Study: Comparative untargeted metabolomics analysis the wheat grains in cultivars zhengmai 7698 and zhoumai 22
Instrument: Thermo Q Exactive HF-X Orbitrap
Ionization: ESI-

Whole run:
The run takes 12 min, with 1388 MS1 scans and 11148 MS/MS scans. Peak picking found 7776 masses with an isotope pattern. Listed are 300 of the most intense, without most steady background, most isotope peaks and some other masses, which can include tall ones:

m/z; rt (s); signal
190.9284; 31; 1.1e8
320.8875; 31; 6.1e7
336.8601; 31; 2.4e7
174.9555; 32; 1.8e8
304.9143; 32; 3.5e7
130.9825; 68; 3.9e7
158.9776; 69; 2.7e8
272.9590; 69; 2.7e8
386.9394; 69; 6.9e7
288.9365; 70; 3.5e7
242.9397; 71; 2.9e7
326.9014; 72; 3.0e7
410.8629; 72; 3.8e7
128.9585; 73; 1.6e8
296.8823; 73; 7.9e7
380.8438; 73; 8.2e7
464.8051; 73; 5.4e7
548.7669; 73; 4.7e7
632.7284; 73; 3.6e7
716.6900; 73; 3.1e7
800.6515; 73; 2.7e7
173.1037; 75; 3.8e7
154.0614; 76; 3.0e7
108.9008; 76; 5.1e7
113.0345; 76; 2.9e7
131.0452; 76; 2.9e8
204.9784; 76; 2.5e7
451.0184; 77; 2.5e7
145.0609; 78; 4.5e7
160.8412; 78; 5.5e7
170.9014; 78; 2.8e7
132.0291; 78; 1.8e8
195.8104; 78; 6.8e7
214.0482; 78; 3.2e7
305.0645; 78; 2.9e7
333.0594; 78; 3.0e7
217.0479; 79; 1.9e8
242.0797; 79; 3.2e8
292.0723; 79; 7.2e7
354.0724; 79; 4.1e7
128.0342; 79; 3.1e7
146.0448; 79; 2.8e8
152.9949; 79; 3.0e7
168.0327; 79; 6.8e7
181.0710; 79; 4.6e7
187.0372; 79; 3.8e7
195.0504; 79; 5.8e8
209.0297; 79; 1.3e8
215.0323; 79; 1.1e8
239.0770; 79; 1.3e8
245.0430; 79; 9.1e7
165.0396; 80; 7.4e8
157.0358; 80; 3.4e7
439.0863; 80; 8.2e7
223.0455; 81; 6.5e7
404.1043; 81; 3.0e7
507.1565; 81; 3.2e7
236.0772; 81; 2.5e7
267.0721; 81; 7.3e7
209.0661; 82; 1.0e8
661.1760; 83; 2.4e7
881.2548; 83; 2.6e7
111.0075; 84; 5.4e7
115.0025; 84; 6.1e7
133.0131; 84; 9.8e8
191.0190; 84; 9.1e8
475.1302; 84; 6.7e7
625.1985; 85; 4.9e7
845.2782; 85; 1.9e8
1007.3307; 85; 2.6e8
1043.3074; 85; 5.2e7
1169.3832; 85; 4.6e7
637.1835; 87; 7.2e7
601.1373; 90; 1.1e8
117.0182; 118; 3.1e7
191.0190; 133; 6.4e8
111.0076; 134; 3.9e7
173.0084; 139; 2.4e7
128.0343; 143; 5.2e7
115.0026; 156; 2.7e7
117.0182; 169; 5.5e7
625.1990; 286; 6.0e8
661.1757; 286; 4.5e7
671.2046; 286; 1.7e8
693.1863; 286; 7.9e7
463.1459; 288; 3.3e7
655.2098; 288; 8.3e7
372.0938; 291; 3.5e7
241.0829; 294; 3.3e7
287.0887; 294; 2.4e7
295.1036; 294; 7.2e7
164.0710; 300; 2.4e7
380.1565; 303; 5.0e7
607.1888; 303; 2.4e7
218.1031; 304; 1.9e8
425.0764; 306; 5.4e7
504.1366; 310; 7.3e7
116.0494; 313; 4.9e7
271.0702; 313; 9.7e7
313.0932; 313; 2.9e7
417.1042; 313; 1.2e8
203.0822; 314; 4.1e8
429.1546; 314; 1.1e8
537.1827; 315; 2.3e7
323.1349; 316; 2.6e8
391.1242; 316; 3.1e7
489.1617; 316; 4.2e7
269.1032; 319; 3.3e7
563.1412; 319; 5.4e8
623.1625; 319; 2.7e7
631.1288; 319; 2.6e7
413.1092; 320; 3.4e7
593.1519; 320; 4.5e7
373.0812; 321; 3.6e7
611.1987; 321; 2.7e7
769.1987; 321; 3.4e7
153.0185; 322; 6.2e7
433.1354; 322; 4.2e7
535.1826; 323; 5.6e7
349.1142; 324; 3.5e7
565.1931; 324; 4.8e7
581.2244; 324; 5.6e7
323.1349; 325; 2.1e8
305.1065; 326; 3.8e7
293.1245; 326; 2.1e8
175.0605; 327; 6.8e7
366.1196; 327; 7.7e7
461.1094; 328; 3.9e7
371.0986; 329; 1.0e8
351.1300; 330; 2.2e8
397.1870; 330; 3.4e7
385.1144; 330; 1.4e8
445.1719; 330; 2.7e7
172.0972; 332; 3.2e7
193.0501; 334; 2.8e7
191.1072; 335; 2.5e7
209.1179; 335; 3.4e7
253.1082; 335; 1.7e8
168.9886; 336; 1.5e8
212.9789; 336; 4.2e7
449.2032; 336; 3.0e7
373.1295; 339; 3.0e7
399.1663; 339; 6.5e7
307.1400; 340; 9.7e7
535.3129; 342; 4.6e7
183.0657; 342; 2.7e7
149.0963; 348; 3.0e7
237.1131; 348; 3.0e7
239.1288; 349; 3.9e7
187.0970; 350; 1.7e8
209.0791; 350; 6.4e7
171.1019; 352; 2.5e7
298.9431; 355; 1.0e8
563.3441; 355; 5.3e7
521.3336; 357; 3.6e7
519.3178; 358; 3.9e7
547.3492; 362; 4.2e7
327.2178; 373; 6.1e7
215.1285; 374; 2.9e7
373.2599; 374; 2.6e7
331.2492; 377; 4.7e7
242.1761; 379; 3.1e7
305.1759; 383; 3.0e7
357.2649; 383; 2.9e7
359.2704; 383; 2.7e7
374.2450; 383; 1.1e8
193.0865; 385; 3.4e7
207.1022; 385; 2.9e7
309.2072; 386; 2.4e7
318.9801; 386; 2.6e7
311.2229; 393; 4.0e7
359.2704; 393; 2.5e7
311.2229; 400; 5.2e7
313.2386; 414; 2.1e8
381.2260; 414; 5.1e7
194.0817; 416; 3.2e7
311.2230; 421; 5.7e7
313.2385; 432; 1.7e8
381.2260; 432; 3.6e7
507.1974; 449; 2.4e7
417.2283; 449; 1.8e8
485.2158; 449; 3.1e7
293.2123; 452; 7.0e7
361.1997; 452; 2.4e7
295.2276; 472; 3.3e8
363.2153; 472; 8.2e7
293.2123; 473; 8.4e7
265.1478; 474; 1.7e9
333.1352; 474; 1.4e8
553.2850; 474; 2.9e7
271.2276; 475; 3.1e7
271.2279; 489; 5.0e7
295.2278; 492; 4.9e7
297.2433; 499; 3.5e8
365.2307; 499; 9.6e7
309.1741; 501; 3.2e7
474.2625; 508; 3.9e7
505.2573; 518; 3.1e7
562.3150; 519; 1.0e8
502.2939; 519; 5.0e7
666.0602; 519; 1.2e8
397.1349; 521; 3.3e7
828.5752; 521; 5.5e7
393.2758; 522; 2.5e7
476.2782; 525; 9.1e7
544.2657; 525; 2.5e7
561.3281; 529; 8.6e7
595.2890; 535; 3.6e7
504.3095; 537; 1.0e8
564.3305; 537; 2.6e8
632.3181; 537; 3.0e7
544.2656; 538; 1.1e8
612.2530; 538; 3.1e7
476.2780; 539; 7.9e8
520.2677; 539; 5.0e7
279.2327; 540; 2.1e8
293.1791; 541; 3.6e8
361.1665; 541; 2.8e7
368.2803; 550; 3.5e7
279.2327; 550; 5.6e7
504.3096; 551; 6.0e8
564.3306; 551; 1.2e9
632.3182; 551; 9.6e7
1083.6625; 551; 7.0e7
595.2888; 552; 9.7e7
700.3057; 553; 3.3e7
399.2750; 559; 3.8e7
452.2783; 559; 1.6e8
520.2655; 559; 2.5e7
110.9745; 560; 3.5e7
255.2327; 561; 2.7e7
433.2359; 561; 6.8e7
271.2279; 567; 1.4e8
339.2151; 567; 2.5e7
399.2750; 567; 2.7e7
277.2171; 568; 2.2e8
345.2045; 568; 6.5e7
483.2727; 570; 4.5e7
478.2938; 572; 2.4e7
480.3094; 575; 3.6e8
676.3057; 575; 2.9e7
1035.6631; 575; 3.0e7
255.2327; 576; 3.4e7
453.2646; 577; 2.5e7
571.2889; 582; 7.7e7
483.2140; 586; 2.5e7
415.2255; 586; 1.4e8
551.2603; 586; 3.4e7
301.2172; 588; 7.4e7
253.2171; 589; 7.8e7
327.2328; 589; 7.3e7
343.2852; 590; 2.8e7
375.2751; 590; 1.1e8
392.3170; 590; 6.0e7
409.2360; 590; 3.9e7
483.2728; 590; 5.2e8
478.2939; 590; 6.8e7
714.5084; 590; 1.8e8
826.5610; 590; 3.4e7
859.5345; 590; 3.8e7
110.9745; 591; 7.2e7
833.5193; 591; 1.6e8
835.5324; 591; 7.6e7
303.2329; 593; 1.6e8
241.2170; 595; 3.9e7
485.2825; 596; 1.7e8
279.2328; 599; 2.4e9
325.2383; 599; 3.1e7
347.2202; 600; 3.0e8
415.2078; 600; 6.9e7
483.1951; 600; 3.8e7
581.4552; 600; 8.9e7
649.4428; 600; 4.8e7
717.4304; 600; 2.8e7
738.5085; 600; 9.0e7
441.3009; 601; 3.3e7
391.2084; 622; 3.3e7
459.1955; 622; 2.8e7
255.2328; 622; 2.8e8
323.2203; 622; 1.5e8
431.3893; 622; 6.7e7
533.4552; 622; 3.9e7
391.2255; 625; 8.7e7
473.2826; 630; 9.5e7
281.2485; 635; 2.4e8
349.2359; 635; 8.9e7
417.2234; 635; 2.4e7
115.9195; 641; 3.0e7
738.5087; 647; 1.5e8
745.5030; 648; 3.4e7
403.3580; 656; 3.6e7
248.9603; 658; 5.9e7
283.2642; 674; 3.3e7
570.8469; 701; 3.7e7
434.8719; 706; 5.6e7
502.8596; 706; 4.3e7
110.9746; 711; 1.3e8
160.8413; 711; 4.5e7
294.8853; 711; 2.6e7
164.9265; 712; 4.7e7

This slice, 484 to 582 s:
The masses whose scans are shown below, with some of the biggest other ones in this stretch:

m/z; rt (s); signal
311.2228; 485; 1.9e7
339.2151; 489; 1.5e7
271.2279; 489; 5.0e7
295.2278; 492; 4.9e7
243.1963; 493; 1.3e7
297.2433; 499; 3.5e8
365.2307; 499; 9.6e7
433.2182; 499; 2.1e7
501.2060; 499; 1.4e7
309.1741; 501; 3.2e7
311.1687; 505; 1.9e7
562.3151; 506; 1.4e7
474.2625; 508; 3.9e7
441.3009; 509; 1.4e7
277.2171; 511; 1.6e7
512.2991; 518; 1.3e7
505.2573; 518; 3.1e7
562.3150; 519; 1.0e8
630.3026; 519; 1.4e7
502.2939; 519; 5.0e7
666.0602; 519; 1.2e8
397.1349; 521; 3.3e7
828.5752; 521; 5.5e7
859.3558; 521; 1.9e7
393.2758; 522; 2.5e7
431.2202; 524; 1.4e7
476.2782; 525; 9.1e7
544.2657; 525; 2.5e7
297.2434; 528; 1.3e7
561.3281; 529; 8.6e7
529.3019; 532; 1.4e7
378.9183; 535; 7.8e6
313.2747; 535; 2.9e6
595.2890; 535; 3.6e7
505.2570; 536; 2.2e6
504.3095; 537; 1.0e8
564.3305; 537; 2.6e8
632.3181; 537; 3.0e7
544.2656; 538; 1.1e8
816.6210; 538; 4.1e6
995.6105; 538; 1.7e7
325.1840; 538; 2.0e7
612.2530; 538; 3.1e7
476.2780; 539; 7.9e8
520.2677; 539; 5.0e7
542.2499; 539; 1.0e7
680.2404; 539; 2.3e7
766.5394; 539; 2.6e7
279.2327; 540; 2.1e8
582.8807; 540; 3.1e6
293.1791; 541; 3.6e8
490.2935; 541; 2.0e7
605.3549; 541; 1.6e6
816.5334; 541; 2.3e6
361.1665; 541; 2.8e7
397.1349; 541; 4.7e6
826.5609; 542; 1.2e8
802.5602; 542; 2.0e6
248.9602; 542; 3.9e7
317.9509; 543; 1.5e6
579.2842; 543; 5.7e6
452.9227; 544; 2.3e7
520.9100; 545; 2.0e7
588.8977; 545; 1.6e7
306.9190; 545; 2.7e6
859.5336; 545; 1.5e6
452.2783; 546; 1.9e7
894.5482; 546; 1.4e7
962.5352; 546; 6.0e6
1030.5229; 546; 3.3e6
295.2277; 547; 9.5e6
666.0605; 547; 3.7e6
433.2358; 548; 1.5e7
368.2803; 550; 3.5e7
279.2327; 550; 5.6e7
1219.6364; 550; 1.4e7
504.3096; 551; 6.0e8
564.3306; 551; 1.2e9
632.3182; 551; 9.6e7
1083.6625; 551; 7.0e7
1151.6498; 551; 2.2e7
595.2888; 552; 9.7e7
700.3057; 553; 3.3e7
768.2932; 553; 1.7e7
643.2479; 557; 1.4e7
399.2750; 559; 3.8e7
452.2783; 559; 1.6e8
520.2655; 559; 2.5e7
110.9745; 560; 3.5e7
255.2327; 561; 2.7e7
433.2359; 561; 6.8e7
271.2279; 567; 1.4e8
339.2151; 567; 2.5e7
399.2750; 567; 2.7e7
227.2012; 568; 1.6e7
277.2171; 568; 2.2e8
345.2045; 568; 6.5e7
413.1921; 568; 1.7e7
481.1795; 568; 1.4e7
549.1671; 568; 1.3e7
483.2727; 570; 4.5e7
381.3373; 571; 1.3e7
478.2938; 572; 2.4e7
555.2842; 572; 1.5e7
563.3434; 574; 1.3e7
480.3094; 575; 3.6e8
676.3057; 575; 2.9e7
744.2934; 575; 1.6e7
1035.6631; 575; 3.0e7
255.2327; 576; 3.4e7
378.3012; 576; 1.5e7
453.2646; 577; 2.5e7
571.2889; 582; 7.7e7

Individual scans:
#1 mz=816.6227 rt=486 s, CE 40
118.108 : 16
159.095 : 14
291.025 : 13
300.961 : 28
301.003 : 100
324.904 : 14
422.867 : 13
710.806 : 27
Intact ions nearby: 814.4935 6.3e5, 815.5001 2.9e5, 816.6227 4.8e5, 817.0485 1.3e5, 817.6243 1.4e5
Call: Best ion formula, uncertain: C45H86NO11-. Another ion of the same compound would help confirm this.

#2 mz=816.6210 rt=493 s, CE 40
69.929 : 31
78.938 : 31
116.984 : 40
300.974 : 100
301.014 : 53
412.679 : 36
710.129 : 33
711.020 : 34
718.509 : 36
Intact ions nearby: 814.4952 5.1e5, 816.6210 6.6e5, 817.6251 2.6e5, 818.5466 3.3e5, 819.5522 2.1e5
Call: Best ion formula, uncertain: C45H86NO11-. Another ion of the same compound would help confirm this.

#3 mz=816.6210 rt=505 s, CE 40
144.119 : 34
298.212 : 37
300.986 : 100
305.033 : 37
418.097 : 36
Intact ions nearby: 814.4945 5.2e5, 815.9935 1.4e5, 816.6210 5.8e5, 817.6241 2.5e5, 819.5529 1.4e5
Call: Best ion formula, uncertain: C45H86NO11-. Another ion of the same compound would help confirm this.

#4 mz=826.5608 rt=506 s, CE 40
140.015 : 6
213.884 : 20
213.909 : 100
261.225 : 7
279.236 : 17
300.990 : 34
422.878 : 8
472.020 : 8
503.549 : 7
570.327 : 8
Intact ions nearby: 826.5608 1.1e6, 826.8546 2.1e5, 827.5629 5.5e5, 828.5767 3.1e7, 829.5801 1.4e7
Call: Best ion formula, uncertain: C45H81NO10P-. A better scan would help confirm this. Much of the strong signal is not assigned to this ion.

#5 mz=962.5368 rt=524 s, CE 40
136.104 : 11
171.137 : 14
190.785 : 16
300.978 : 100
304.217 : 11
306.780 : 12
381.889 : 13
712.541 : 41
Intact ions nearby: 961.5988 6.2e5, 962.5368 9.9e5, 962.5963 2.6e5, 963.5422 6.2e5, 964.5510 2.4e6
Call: Best ion formula, uncertain: C47H80NO19-. A better scan would help confirm this.

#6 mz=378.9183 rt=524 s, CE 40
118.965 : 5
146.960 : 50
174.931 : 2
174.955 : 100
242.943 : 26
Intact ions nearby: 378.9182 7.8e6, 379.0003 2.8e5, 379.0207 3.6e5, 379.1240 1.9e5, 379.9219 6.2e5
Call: Reads as inorganic or metal-containing ion. Confidence 0.80.

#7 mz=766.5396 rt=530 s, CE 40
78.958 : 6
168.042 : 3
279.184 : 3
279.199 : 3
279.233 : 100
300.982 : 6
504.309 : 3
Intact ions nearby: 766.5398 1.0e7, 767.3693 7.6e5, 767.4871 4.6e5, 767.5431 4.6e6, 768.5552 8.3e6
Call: Ion formula C43H77NO8P-; adduct and structure open.

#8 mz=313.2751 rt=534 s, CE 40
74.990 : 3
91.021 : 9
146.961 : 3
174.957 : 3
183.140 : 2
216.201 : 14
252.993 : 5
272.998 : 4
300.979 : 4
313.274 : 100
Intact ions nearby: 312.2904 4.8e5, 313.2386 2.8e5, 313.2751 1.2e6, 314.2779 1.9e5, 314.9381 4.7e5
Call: Best ion formula, uncertain: C19H37O3-.

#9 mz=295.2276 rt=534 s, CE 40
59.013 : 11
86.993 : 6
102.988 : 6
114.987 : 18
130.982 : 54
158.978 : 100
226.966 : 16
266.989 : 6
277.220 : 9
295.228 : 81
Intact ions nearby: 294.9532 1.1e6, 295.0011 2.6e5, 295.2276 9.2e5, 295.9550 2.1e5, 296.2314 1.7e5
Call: Best ion formula, uncertain: C18H31O3-. Much of the strong signal is not assigned to this ion. The spectrum may be mixed.

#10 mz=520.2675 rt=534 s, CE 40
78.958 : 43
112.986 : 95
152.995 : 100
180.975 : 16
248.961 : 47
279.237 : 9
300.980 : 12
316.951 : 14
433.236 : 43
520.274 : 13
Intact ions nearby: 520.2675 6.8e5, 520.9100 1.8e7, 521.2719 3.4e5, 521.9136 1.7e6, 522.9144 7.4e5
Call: C24H43NO9P-; most likely C24H44NO9P as [M-H]-. No structure assigned. The spectrum may be mixed.

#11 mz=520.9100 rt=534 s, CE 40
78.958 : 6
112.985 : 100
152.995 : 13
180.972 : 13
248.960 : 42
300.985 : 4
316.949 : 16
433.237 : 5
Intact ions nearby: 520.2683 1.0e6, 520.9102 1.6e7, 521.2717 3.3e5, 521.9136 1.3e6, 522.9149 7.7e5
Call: Reads as inorganic or metal-containing ion. Confidence 0.80.

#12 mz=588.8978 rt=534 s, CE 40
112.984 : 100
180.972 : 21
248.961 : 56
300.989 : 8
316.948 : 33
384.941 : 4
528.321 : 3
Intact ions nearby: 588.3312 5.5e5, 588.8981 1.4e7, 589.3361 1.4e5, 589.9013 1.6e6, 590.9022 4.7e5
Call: Reads as inorganic or metal-containing ion. Confidence 0.80.

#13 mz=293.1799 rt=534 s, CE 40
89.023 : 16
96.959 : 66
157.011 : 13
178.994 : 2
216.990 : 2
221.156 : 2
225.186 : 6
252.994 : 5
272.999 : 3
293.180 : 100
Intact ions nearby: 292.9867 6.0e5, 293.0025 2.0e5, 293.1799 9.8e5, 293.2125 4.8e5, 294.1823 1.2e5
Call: Candidate ion formulas, none certain: C14H29O4S- 0.38. The spectrum may be mixed.

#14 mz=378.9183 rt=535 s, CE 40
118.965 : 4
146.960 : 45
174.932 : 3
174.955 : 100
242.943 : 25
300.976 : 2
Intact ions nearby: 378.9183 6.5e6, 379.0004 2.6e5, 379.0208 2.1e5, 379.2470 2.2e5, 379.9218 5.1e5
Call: Reads as inorganic or metal-containing ion. Confidence 0.80.

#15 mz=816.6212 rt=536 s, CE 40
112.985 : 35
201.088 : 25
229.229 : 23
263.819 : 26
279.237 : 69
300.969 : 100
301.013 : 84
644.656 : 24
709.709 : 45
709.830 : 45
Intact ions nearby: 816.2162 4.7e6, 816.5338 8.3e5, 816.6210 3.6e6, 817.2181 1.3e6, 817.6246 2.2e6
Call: Best ion formula, uncertain: C45H86NO11-. Another ion of the same compound would help confirm this. Much of the strong signal is not assigned to this ion. The spectrum may be mixed.

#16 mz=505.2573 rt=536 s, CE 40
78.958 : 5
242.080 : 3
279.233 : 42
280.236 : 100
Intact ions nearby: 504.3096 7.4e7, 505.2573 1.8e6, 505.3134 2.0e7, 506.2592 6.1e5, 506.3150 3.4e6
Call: Ion formula C24H42O9P-; adduct and structure open. A better scan would help confirm this. The spectrum may be mixed.

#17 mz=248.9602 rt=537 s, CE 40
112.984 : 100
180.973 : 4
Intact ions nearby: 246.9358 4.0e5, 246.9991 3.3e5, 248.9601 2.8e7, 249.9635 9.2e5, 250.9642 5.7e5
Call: Reads as salt cluster ion (C4O4F6Na-). Confidence 0.97.

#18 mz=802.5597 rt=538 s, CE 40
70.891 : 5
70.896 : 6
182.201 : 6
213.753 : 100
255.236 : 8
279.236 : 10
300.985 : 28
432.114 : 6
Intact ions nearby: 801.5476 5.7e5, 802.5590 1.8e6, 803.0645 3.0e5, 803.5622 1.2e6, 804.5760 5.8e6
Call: Best ion formula, uncertain: C43H81NO10P-. Much of the strong signal is not assigned to this ion.

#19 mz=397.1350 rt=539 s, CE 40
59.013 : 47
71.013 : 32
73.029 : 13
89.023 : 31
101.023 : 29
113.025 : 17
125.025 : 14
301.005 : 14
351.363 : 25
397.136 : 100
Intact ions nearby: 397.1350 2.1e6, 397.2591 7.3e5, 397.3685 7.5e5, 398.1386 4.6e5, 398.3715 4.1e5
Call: Neutral losses: C12H20O10 to 73.029.

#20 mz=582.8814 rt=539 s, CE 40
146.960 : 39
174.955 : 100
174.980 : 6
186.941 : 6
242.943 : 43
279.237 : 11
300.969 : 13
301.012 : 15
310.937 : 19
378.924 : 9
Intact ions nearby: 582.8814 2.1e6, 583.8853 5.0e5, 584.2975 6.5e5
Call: Reads as inorganic or metal-containing ion. Confidence 0.80.

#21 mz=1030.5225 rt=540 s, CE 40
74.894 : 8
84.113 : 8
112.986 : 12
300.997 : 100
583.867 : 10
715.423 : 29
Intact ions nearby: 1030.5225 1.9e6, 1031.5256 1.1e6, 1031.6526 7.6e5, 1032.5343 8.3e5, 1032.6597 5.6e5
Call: Best ion formula, uncertain: C50H80NO21-. Confidence 0.52.
Fragment ions:
- 715.423: C37H63O13-
Possible structures for C49H79NO19 [M+HCOO]- (probability):
- Incanumine, CC1CCC2(NC1)OC1CC3C4CC=C5CC(OC6OC(CO)C(OC7OC(C)C(OC8OCC(O)C(O)C8O)C(O)C7O)C(OC7OCC(O)C(O)C7O)C6O)CCC5(C)C4CCC3(C)C1C2C, p=0.20
- other, p=0.80

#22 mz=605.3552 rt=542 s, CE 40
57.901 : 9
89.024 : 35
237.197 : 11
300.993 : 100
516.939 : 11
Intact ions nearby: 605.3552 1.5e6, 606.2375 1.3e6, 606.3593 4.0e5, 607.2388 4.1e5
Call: Candidate ion formulas, none certain: C24H54N4O11P- 0.16.

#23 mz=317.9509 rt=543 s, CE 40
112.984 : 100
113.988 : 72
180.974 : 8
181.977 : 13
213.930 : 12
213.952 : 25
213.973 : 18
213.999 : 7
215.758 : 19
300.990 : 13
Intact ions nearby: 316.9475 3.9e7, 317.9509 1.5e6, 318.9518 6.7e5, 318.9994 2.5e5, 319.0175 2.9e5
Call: Reads as inorganic or metal-containing ion. Confidence 0.80.

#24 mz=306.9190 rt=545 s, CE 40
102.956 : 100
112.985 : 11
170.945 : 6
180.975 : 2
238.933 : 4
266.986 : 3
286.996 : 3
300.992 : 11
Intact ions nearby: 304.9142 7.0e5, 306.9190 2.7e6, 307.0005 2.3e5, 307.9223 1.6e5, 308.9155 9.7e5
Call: Reads as inorganic or metal-containing ion. Confidence 0.80.

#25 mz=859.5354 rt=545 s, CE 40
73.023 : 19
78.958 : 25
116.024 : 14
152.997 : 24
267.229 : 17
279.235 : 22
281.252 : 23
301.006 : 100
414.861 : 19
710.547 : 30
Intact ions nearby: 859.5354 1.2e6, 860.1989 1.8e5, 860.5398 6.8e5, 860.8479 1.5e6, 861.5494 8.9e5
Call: Best ion formula, uncertain: C45H80O13P-.

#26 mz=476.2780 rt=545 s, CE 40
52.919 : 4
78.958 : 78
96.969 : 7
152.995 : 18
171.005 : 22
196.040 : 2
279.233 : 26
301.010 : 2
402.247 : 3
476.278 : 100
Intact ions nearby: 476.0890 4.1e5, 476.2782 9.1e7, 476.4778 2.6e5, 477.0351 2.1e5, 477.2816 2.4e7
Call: Level 3: LPE 18:2 | C23H44NO7P | [M-H]-.
Fragment ions:
- 78.958: O3P-
- 96.969: H2O4P-
- 152.995: C3H6O5P-
- 171.005: C3H8O6P-
- 476.278: C23H43NO7P- precursor

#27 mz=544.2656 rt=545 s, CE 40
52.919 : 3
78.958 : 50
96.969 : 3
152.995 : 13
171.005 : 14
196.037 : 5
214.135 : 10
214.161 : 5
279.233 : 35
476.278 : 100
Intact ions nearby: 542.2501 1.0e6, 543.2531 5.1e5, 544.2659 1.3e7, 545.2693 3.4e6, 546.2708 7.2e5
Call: Comes out with scan 26, and together they fit one molecule, C23H44NO7P, as [M-H]- there and [M-H+HCOONa]- here. That would make the ion C24H44NNaO9P-.

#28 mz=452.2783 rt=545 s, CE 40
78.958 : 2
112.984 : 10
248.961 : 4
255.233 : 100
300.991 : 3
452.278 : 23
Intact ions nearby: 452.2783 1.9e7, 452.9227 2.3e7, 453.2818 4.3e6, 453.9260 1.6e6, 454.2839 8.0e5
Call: Best ion formula, uncertain: C21H43NO7P-. A better scan would help confirm this. The spectrum may be mixed.

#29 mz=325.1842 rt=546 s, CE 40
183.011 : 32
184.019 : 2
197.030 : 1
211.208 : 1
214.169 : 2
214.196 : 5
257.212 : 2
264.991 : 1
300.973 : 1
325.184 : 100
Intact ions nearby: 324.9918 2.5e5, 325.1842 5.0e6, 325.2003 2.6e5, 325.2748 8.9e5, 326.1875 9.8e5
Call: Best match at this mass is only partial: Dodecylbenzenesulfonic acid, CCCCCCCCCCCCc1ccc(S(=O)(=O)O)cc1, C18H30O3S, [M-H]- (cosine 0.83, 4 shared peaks). Candidate ion formulas, none certain: C18H29O3S- 0.29.

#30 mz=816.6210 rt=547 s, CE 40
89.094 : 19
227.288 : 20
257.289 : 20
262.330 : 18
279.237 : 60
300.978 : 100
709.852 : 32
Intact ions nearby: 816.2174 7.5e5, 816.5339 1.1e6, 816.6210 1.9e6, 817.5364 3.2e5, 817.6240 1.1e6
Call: Best ion formula, uncertain: C45H86NO11-. Another ion of the same compound would help confirm this. Much of the strong signal is not assigned to this ion. The spectrum may be mixed.

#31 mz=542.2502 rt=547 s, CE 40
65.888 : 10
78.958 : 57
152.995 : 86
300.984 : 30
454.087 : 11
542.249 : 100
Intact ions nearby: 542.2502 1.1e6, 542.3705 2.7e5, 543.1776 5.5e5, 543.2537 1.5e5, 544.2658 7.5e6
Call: This mass peaks at the same time as that of scan 10, and the two masses fit one molecule, C24H44NO9P, as [M-H]- there and [M+Na-2H]- here. Likely the lipid LPS 18:2 (C24H44NO9P, [M+Na-2H]-). Another ion of the same compound would help confirm this. Confidence 0.90.
Fragment ions:
- 78.958: O3P-
- 542.249: C24H42NNaO9P- precursor

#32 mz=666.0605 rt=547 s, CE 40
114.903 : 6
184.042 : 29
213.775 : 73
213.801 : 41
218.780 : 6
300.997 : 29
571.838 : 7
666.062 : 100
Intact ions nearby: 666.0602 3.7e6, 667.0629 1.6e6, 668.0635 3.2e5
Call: Reads as inorganic or metal-containing ion. Confidence 0.65.

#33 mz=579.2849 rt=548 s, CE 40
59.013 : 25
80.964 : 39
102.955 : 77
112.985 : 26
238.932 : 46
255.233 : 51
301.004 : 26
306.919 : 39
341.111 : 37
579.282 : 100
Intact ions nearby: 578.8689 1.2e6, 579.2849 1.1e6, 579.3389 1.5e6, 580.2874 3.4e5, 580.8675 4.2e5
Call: Best ion formula, uncertain: C27H47O11S-. A better scan would help confirm this. The spectrum may be mixed.

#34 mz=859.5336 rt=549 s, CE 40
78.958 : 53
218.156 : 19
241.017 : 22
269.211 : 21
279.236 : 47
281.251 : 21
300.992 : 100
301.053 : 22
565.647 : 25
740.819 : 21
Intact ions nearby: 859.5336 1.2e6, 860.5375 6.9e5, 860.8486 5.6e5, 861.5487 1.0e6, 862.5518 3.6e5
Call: Ion formula C45H80O13P-; adduct and structure open.

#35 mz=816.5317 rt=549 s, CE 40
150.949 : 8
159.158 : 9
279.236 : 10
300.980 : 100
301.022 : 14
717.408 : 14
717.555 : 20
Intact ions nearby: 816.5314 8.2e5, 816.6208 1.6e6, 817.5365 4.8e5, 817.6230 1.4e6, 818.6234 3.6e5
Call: This mass peaks at the same time as that of scan 4, and together they fit one molecule, C44H80NO8P, as [M+HCOO]- there and [M+Cl]- here. Tentatively the lipid PC 36:4 (C44H80NO8P, [M+Cl]-). Confidence 0.52. The spectrum may be mixed.
Fragment ions:
- 300.980: C15H7ClO3P-
- 717.408: C37H65ClNO8P-•
- 717.555: C44H78O5P- loss of H2ClNO3

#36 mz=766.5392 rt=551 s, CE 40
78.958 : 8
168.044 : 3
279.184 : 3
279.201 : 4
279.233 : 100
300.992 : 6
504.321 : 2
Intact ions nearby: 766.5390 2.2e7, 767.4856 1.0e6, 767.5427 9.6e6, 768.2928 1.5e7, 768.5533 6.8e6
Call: Ion formula C43H77NO8P-; adduct and structure open. A better scan would help confirm this.

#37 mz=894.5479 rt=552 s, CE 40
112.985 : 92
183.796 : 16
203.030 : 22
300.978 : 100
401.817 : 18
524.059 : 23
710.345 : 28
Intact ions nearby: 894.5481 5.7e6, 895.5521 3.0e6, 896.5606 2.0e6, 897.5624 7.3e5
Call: This mass peaks at the same time as that of scan 4, and the two masses fit one molecule, C44H80NO8P, as [M+HCOO]- there and [M+HCOO+HCOONa]- here. That would make the ion C46H82NNaO12P-.

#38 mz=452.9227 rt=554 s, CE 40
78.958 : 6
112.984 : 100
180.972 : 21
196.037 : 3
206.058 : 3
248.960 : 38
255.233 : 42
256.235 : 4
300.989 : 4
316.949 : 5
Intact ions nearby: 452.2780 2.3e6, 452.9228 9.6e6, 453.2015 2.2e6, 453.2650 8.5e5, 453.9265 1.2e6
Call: Reads as inorganic or metal-containing ion. Confidence 0.80.

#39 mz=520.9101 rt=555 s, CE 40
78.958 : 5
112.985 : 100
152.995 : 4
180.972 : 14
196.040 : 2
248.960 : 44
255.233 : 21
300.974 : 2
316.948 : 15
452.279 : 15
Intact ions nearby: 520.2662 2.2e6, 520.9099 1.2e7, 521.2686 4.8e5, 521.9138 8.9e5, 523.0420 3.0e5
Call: Reads as inorganic or metal-containing ion. Confidence 0.80.

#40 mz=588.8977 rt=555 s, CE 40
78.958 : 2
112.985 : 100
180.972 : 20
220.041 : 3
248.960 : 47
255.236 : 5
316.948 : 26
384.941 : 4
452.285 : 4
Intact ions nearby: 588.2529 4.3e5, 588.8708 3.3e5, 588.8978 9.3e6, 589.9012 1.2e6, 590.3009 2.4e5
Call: Reads as inorganic or metal-containing ion. Confidence 0.80.

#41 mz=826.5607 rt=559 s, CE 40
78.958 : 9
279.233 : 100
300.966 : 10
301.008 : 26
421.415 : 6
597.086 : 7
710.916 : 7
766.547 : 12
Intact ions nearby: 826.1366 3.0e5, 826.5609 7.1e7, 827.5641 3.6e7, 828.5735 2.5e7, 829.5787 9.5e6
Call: Comes out with scan 35, and together they fit one molecule, C44H80NO8P, as [M+Cl]- there and [M+HCOO]- here. That would make the ion C45H81NO10P-.

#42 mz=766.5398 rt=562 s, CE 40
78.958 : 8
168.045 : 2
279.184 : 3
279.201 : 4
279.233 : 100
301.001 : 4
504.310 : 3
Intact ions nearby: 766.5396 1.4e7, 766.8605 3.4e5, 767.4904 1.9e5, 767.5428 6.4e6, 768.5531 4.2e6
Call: Ion formula C43H77NO8P-; adduct and structure open. A better scan would help confirm this.

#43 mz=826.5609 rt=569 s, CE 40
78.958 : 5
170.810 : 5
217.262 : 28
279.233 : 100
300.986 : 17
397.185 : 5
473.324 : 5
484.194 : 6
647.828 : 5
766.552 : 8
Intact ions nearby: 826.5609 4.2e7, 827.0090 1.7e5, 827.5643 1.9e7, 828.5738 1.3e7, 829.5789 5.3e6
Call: This mass peaks at the same time as that of scan 35, and together they fit one molecule, C44H80NO8P, as [M+Cl]- there and [M+HCOO]- here. From this scan alone: Best ion formula, uncertain: C43H82NNaO10P-. Another ion of the same compound would help confirm this.

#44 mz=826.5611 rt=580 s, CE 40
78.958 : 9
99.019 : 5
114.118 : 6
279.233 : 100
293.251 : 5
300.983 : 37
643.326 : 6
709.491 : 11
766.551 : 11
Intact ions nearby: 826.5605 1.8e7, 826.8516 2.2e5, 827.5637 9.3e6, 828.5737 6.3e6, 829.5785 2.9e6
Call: This mass peaks at the same time as that of scan 35, and the two masses fit one molecule, C44H80NO8P, as [M+Cl]- there and [M+HCOO]- here. The ion is then C45H81NO10P-.

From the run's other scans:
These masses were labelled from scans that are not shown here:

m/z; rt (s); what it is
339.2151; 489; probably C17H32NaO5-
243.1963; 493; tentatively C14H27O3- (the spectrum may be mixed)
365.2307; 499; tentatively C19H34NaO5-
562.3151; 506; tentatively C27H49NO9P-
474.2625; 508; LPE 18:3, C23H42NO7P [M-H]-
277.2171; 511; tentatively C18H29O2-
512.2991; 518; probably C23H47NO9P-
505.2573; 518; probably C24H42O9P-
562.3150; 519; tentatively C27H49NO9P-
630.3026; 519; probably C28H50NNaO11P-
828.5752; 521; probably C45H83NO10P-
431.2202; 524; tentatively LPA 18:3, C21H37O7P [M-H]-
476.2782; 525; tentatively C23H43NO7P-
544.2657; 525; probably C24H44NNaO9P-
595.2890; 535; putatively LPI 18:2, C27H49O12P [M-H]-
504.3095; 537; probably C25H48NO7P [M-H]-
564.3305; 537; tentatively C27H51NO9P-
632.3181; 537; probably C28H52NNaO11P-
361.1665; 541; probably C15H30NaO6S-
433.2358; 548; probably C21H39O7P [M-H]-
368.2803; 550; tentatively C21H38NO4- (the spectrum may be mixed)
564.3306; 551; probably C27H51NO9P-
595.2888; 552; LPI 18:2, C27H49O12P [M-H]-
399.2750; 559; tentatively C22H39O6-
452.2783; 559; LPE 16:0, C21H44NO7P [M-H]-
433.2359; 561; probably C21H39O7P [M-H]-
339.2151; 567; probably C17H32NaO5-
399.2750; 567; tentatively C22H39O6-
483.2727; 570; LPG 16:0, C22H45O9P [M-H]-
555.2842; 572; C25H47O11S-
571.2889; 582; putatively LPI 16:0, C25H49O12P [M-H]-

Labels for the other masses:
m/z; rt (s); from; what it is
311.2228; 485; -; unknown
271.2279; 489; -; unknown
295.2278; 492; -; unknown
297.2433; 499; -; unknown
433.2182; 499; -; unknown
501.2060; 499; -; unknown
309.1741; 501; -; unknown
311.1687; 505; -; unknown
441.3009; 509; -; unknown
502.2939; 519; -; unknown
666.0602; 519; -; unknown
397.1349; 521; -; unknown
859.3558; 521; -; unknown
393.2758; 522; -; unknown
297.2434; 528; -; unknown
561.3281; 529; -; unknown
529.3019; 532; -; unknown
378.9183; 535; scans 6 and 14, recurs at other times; probably an inorganic or metal-containing ion (perhaps background, or a peak's tail)
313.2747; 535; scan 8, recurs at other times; tentatively C19H37O3- (perhaps background, or a peak's tail)
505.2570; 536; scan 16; probably C24H42O9P- (the spectrum may be mixed)
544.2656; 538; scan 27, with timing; probably [M-H+HCOONa]- of the molecule that gives 476.2780 (LPE 18:2)
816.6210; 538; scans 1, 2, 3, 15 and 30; tentatively C45H86NO11-
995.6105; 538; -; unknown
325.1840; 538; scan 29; unknown
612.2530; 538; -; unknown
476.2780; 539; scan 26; LPE 18:2, C23H44NO7P [M-H]-
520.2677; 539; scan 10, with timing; probably [M-H]- of the molecule that gives 542.2499 (likely LPS 18:2)
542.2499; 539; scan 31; likely LPS 18:2, C24H44NO9P [M+Na-2H]-
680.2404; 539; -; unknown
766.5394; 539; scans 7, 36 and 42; probably C43H77NO8P-
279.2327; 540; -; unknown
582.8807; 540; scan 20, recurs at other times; probably an inorganic or metal-containing ion (perhaps background, or a peak's tail)
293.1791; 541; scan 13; unknown
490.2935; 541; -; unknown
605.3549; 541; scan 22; unknown
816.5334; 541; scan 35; tentatively PC 36:4, C44H80NO8P [M+Cl]- (the spectrum may be mixed)
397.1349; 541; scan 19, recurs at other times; unknown (perhaps background, or a peak's tail)
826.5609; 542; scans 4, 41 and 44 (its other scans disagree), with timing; probably [M+HCOO]- of the molecule that gives 816.5334 (tentatively PC 36:4)
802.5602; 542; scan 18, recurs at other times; tentatively C43H81NO10P- (the spectrum may be mixed) (perhaps background, or a peak's tail)
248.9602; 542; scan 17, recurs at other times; probably a salt cluster ion (perhaps background, or a peak's tail)
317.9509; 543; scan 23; probably an inorganic or metal-containing ion
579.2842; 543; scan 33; tentatively C27H47O11S- (the spectrum may be mixed)
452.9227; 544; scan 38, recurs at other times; probably an inorganic or metal-containing ion (perhaps background, or a peak's tail)
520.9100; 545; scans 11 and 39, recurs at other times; probably an inorganic or metal-containing ion (perhaps background, or a peak's tail)
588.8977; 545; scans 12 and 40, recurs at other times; probably an inorganic or metal-containing ion (perhaps background, or a peak's tail)
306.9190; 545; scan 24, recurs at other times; probably an inorganic or metal-containing ion (perhaps background, or a peak's tail)
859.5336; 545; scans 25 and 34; tentatively C45H80O13P-
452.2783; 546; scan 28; tentatively C21H43NO7P- (the spectrum may be mixed)
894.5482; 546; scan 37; tentatively C46H82NNaO12P-
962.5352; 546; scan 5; tentatively C47H80NO19-
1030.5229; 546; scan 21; tentatively C50H80NO21-
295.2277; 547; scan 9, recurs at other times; tentatively C18H31O3- (the spectrum may be mixed) (perhaps background, or a peak's tail)
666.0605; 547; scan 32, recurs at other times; probably an inorganic or metal-containing ion (perhaps background, or a peak's tail)
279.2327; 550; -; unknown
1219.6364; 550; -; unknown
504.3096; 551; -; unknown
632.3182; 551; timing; probably [M-H+HCOONa]- of the molecule that gives 564.3306 (C27H52NO9P)
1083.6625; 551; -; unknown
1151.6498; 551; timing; probably [2M+Na-2H]- of the molecule that gives 564.3306 (C27H52NO9P)
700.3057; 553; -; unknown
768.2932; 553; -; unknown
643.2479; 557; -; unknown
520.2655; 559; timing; probably [M-H+HCOONa]- of the molecule that gives 452.2783 (LPE 16:0)
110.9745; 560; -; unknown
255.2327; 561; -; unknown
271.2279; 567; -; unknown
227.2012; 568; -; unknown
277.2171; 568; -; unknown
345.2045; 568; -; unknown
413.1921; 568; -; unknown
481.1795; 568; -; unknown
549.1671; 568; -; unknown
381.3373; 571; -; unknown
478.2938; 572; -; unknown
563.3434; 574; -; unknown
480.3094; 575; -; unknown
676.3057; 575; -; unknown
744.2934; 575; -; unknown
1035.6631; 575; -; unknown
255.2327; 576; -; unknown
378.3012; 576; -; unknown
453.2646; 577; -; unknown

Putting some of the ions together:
- At 539 s, 2 masses probably come from one molecule, LPE 18:2 (C23H44NO7P): 476.2780 [M-H]- and 544.2656 [M-H+HCOONa]-.
- At 539 s, 2 masses probably come from one molecule, likely LPS 18:2 (C24H44NO9P): 542.2499 [M+Na-2H]- and 520.2677 [M-H]-.
- At 541 s, 2 masses probably come from one molecule, tentatively PC 36:4 (C44H80NO8P): 816.5334 [M+Cl]- and 826.5609 [M+HCOO]-.
- At 551 s, 3 masses probably come from one molecule, C27H52NO9P: 564.3306 [M-H]-, 632.3182 [M-H+HCOONa]- and 1151.6498 [2M+Na-2H]-.
- At 559 s, 2 masses probably come from one molecule, LPE 16:0 (C21H44NO7P): 452.2783 [M-H]- and 520.2655 [M-H+HCOONa]-.